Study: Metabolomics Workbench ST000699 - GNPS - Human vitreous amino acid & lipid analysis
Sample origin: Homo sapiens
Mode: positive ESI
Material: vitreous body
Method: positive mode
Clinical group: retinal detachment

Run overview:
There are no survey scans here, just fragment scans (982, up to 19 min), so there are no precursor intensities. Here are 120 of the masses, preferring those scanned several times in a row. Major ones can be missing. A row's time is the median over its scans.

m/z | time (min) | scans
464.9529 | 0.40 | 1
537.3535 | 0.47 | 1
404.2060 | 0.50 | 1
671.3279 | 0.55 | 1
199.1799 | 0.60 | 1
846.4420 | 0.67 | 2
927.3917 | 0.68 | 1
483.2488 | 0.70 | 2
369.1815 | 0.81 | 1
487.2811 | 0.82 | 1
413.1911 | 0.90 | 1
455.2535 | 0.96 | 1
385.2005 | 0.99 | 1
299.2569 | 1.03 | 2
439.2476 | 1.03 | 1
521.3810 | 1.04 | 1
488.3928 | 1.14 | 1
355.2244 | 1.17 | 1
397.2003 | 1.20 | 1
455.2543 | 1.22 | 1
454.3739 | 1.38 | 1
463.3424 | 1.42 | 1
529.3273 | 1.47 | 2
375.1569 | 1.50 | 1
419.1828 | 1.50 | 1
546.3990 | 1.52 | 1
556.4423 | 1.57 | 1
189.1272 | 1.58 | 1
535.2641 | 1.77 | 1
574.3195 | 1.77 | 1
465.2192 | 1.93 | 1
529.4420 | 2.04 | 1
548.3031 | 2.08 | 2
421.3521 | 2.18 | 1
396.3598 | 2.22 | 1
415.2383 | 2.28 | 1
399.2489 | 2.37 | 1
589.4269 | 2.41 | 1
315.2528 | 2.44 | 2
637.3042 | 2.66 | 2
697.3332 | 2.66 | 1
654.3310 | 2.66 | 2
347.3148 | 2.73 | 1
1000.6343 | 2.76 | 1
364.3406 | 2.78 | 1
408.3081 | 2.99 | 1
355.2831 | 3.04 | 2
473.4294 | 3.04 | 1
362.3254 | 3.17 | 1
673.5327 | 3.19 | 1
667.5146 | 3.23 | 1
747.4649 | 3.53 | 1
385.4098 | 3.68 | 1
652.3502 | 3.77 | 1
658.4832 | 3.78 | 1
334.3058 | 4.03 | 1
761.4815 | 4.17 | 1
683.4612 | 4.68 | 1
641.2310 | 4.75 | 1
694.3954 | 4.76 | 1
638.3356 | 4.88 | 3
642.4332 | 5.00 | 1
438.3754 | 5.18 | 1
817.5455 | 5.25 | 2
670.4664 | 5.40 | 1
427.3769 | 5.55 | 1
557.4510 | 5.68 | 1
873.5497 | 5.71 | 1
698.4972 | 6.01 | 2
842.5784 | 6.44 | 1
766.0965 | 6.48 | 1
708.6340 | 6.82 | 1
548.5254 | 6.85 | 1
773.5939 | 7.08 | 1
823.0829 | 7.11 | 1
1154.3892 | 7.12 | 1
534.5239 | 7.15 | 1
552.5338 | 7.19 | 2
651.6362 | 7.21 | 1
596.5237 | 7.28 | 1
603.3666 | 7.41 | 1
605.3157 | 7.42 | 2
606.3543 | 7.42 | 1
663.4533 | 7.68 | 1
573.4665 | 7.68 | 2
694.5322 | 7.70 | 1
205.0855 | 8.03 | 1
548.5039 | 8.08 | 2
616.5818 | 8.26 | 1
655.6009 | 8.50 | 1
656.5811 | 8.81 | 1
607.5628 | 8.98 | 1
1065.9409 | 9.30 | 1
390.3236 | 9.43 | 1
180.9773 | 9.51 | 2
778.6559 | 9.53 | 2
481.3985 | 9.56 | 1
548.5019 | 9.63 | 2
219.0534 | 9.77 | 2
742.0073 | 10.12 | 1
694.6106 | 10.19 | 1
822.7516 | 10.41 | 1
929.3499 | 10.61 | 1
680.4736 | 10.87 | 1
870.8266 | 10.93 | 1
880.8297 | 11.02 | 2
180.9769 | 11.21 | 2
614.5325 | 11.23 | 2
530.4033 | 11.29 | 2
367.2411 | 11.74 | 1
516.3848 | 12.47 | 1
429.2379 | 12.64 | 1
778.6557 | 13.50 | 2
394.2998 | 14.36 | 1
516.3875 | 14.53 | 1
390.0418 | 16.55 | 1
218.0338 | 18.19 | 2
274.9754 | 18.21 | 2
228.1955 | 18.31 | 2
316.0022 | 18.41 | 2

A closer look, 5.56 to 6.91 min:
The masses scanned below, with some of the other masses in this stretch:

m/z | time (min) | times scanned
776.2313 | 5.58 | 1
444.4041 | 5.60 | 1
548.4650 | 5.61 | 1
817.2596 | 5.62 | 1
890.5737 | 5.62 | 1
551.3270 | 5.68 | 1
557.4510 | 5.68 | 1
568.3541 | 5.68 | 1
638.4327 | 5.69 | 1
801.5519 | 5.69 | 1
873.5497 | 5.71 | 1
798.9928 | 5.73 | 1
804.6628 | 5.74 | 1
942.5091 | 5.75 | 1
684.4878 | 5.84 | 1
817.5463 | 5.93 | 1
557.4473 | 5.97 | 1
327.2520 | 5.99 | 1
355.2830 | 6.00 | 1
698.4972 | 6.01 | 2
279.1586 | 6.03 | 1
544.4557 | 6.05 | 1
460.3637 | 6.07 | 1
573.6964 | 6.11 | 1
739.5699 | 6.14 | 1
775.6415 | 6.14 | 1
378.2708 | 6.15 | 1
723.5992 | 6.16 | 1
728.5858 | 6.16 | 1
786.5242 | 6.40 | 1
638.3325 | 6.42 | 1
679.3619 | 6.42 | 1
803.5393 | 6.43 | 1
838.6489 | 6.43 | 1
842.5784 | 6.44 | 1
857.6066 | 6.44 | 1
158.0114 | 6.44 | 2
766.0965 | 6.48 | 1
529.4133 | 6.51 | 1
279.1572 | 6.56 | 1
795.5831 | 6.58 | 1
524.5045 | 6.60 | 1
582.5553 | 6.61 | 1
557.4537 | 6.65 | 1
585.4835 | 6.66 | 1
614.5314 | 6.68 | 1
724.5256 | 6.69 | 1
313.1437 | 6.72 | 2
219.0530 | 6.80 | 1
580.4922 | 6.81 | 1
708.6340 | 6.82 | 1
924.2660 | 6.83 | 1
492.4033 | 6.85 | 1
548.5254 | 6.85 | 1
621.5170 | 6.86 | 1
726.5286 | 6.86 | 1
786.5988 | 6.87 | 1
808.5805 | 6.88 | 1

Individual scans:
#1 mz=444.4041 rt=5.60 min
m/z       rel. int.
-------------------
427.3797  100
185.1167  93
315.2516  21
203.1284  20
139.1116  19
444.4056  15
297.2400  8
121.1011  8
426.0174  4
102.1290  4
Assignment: Ion formula C26H54NO4+; adduct and structure open. (p = 1.00).
Fragment ions: 121.1011 C9H13+ | 139.1116 C9H15O+ | 185.1167 C10H17O3+ | 203.1284 C10H19O4+ | 315.2516 C18H35O4+ | 427.3797 C26H51O4+ (NH3 lost) | 444.4056 precursor

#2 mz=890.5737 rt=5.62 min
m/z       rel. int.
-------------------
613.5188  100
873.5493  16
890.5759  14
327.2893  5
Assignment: Ion C46H85NO13P+, likely [M+NH4]+ of C46H81O13P; structure open. (p = 0.99).
Fragment ions: 327.2893 C20H39O3+ | 613.5188 C40H69O4+ | 873.5493 C46H82O13P+ (NH3 lost) | 890.5759 precursor

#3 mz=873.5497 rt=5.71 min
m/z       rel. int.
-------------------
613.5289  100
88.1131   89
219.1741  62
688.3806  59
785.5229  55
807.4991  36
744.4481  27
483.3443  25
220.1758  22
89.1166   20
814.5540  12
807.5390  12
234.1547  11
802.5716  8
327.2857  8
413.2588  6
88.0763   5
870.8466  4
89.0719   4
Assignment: Elutes with scan 2, and the two masses fit one molecule, C46H81O13P, as [M+NH4]+ there and [M+H]+ here. Lipid PI 37:4 (C46H81O13P, [M+H]+); chains and positions are not fixed. This scan alone may not settle the call. (p = 0.91).
Fragment ions: 219.1741 C15H23O+ | 613.5289 C37H74O4P+ | 807.4991 C41H76O13P+ (C5H6 lost) | 807.5390 C42H80O12P+ (C4H2O lost)

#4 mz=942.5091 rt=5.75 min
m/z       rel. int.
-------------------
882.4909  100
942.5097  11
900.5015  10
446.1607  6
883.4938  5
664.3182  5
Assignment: Losses from the precursor: C2H2O to 900.5015, C2H4O2 to 882.4909. No confident formula. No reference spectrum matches.

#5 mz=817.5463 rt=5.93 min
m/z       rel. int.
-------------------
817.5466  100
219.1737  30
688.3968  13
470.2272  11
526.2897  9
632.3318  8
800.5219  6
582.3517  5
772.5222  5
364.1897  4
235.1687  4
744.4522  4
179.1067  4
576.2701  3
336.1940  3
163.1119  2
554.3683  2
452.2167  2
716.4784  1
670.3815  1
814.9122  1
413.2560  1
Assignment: Tentative composition C48H73N4O7+. (p = 0.59).
Fragment ions: 163.1119 C11H15O+ | 179.1067 C11H15O2+ | 219.1737 C15H23O+ | 235.1687 C15H23O2+ | 452.2167 C25H30N3O5+ | 470.2272 C25H32N3O6+ | 526.2897 C29H40N3O6+ | 576.2701 C32H38N3O7+ | 582.3517 C33H48N3O6+ | 632.3318 C36H46N3O7+ | 688.3968 C40H54N3O7+ | 716.4784 C47H62N3O3+ | 772.5222 C47H70N3O6+ (CH3NO lost) | 800.5219 C48H70N3O7+ (NH3 lost) | 817.5466 precursor

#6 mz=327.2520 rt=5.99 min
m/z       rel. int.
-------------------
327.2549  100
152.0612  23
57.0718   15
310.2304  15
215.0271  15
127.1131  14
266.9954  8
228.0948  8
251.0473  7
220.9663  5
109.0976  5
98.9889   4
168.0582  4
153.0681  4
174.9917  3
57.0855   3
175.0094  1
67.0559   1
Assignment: Tentative composition C19H35O4+. This scan alone may not settle the call.

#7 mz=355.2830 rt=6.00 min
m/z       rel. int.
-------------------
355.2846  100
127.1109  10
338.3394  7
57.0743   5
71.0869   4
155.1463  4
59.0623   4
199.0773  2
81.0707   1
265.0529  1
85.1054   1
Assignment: Tentative composition C21H39O4+. Possibly formed in the source.

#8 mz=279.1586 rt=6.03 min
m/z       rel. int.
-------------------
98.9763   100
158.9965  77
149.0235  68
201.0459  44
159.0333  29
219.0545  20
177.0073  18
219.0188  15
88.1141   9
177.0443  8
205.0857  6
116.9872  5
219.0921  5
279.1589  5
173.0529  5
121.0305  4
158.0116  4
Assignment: Likely calcium adduct ion: CaC10H27N2O4+. (p = 0.73)

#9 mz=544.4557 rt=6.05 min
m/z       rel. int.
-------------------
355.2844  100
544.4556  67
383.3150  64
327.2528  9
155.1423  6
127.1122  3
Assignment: Ion formula C31H62NO6+; adduct and structure open. (p = 1.00).
Fragment ions: 155.1423 C10H19O+ | 327.2528 C19H35O4+ | 355.2844 C21H39O4+ | 383.3150 C23H43O4+ | 544.4556 precursor

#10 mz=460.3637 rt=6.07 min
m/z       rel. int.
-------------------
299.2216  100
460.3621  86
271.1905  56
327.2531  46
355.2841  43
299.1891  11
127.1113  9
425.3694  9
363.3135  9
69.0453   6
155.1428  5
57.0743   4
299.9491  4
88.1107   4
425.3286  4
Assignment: Ion C25H50NO6+, likely [M+NH4]+ of C25H46O6; structure open. (p = 0.99).
Fragment ions: 127.1113 C8H15O+ | 155.1428 C10H19O+ | 271.1905 C15H27O4+ | 299.2216 C17H31O4+ | 327.2531 C19H35O4+ | 355.2841 C21H39O4+ | 460.3621 precursor

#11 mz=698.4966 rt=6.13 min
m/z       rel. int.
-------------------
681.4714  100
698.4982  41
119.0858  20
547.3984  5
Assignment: Tentative composition C42H68NO7+. (p = 0.58).
Chance of each structure for C42H64O7 [M+NH4]+: CCCCCCCCCCCCCCCCCC(=O)OCC(O)C1OC(c2ccc(C)c(C)c2)OC2COC(c3ccc(C)c(C)c3)OC21 (0.14) | not listed (0.86)
Fragment ions: 119.0858 C9H11+ | 547.3984 C33H55O6+ | 681.4714 C42H65O7+ (NH3 lost) | 698.4982 precursor

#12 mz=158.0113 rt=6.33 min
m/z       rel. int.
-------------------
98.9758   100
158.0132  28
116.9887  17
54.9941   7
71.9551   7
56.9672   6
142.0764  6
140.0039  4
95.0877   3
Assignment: Reads as inorganic or metal-containing ion. (p = 0.80)

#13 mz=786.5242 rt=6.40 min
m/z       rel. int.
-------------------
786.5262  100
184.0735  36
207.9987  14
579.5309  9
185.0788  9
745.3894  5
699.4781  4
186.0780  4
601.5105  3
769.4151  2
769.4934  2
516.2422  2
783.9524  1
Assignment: Tentative composition C40H78NNaO10P+. (p = 0.73).
Fragment ions: 207.9987 C3H8NNaO6P+ | 579.5309 C35H72NaO4+ | 786.5262 precursor

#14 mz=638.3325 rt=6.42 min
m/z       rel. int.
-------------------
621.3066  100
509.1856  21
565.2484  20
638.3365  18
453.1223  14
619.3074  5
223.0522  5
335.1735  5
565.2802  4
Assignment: Tentative composition C33H54NO7P2+.

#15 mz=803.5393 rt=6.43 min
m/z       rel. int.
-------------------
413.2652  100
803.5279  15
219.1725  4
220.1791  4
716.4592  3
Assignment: Tentative composition C48H76NaO8+. (p = 0.81).
Fragment ions: 219.1725 C13H24NaO+ | 413.2652 C24H38NaO4+

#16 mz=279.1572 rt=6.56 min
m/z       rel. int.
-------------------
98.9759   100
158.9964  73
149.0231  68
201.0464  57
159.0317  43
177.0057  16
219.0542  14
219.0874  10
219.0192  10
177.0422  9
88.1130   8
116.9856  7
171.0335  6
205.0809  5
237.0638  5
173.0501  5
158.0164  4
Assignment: Likely calcium adduct ion: CaC10H27N2O4+. (p = 0.73)

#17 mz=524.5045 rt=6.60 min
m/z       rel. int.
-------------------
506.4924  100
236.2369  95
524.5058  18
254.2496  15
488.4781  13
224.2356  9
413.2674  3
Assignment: Likely the lipid Cer 33:1;O2 (C33H65NO3, [M+H]+). (p = 0.80).
Fragment ions: 236.2369 C16H30N+ | 254.2496 C16H32NO+ | 506.4924 C33H64NO2+ (H2O lost) | 524.5058 precursor

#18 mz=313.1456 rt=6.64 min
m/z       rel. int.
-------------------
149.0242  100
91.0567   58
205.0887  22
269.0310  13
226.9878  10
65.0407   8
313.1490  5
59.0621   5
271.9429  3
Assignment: Formula candidates: C16H25O4S+, score 0.13. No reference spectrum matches.

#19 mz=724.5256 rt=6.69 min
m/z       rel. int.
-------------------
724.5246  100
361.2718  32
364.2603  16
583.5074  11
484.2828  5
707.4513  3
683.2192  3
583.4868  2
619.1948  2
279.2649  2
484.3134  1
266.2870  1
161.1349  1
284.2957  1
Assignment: Tentative composition C41H75NO7P+. The call may need more than this one scan.

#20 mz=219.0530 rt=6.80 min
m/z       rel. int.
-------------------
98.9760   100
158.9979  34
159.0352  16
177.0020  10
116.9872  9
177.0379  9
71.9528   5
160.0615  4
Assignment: Reads as metal adduct ion. (p = 0.60)

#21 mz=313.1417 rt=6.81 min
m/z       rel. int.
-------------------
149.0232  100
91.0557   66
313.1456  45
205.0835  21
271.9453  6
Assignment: [M+H]+ of C19H20O4; probably Benzyl butyl phthalate, CCCCOC(=O)c1ccccc1C(=O)OCc1ccccc1 or a near isomer. (p = 0.84). Likely class: Benzene and substituted derivatives. This scan alone may not settle the call.
Fragment ions: 149.0232 C8H5O3+ | 313.1456 precursor

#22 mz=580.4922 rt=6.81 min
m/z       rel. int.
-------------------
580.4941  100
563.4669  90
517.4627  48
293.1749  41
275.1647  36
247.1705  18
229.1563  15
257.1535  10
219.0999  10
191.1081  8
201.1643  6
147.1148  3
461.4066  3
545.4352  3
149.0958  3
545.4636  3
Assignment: Ion C35H66NO5+, likely [M+NH4]+ of C35H62O5; structure open. (p = 0.89).
Fragment ions: 201.1643 C15H21+ | 247.1705 C16H23O2+ | 257.1535 C17H21O2+ | 275.1647 C17H23O3+ | 293.1749 C17H25O4+ | 517.4627 C34H61O3+ (CH5NO2 lost) | 563.4669 C35H63O5+ (NH3 lost) | 580.4941 precursor

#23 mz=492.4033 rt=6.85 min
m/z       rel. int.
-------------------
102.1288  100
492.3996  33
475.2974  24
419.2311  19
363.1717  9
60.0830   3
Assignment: Small ions: 102.1288 C6H16N+. Formula candidates: C30H54NO4+, score 0.16. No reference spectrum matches.

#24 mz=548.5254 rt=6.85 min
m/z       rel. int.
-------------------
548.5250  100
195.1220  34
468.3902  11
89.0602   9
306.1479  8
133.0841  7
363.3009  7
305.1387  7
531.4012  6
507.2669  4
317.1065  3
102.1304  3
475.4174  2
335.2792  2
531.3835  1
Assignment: Ion C32H70NO5+, likely [M+NH4]+ of C32H66O5; structure open.

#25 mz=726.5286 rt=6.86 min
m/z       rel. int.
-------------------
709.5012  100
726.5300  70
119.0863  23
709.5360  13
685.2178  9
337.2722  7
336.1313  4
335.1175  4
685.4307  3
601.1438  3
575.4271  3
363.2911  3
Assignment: Losses from the precursor: NH3 to 709.5012. Small ions: 119.0863 C9H11+. No confident formula. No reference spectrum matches.

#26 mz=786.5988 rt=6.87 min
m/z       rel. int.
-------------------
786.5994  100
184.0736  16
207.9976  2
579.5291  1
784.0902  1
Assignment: Ion formula C44H85NO8P+; adduct and structure open. (p = 0.97). Likely class: Glycerophospholipids.
Fragment ions: 184.0736 C5H15NO4P+ | 786.5994 precursor

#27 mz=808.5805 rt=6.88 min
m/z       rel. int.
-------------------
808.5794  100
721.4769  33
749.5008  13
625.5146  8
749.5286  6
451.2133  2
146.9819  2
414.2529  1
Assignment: Likely the lipid PC 36:2 (C44H84NO8P, [M+Na]+). (p = 0.72).
Fragment ions: 146.9819 C2H5NaO4P+ | 721.4769 C39H71NaO8P+ (C5H13N lost) | 808.5794 precursor

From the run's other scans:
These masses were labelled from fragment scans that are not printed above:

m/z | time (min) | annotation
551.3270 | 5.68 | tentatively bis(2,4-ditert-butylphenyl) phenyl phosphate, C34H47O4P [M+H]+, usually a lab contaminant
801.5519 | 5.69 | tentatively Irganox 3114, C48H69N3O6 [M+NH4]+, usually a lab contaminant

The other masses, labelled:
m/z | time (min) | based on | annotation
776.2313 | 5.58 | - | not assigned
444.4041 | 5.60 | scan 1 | C26H54NO4+
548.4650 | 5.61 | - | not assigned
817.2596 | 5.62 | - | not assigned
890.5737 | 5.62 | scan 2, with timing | probably [M+NH4]+ of the molecule that gives 873.5497 (likely PI 37:4)
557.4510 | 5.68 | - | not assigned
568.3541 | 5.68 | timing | probably [M+NH4]+ of the molecule that gives 551.3270 (tentatively bis(2,4-ditert-butylphenyl) phenyl phosphate), usually a lab contaminant
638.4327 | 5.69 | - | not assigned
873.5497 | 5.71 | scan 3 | likely PI 37:4, C46H81O13P [M+H]+
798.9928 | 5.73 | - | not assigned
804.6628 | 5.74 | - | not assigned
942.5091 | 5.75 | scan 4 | not assigned
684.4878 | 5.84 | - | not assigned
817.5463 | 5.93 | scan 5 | tentatively C48H73N4O7+
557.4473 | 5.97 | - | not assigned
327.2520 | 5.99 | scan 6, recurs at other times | tentatively C19H35O4+ (perhaps background, or a peak's tail)
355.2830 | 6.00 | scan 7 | tentatively C21H39O4+
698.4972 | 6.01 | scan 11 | tentatively C42H68NO7+
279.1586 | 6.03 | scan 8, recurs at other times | probably a calcium adduct ion (perhaps background, or a peak's tail)
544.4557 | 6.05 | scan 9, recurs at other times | C31H62NO6+ (perhaps background, or a peak's tail)
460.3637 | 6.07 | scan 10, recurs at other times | probably C25H46O6 [M+NH4]+ (perhaps background, or a peak's tail)
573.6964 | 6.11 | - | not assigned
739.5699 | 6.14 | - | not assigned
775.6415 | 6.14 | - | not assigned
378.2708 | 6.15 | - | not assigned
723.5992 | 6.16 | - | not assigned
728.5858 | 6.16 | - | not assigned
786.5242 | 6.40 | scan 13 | tentatively C40H78NNaO10P+
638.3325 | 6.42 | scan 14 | tentatively C33H54NO7P2+
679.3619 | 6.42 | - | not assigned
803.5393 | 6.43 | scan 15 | tentatively C48H76NaO8+
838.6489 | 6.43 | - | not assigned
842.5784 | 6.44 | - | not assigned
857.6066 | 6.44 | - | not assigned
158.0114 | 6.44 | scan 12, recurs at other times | probably an inorganic or metal-containing ion (perhaps background, or a peak's tail)
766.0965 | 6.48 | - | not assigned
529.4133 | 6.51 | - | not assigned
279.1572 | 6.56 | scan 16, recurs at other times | probably a calcium adduct ion (perhaps background, or a peak's tail)
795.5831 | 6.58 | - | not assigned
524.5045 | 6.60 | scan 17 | likely Cer 33:1;O2, C33H65NO3 [M+H]+
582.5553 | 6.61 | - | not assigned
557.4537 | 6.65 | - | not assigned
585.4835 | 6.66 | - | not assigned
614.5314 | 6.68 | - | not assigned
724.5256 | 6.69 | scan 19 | tentatively C41H75NO7P+
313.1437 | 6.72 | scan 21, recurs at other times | likely Benzyl butyl phthalate or an isomer, C19H20O4 [M+H]+, usually a lab contaminant (perhaps background, or a peak's tail)
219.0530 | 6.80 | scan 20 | probably a metal adduct ion
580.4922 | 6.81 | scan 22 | probably C35H62O5 [M+NH4]+
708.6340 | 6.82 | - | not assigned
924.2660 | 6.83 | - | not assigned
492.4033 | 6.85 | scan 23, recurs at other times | not assigned (perhaps background, or a peak's tail)
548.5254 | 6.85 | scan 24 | probably C32H66O5 [M+NH4]+
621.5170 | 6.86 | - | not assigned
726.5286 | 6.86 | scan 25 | not assigned
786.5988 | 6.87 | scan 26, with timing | probably [M+H]+ of the molecule that gives 808.5805 (likely PC 36:2)
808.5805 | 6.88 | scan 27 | likely PC 36:2, C44H84NO8P [M+Na]+

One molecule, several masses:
- At 5.68 min, 2 masses probably come from one molecule, tentatively bis(2,4-ditert-butylphenyl) phenyl phosphate (C34H47O4P), usually a lab contaminant: 551.3270 [M+H]+ and 568.3541 [M+NH4]+.
- At 5.71 min, 2 masses probably come from one molecule, likely PI 37:4 (C46H81O13P): 873.5497 [M+H]+ and 890.5737 [M+NH4]+.
- At 6.88 min, 2 masses probably come from one molecule, likely PC 36:2 (C44H84NO8P): 808.5805 [M+Na]+ and 786.5988 [M+H]+.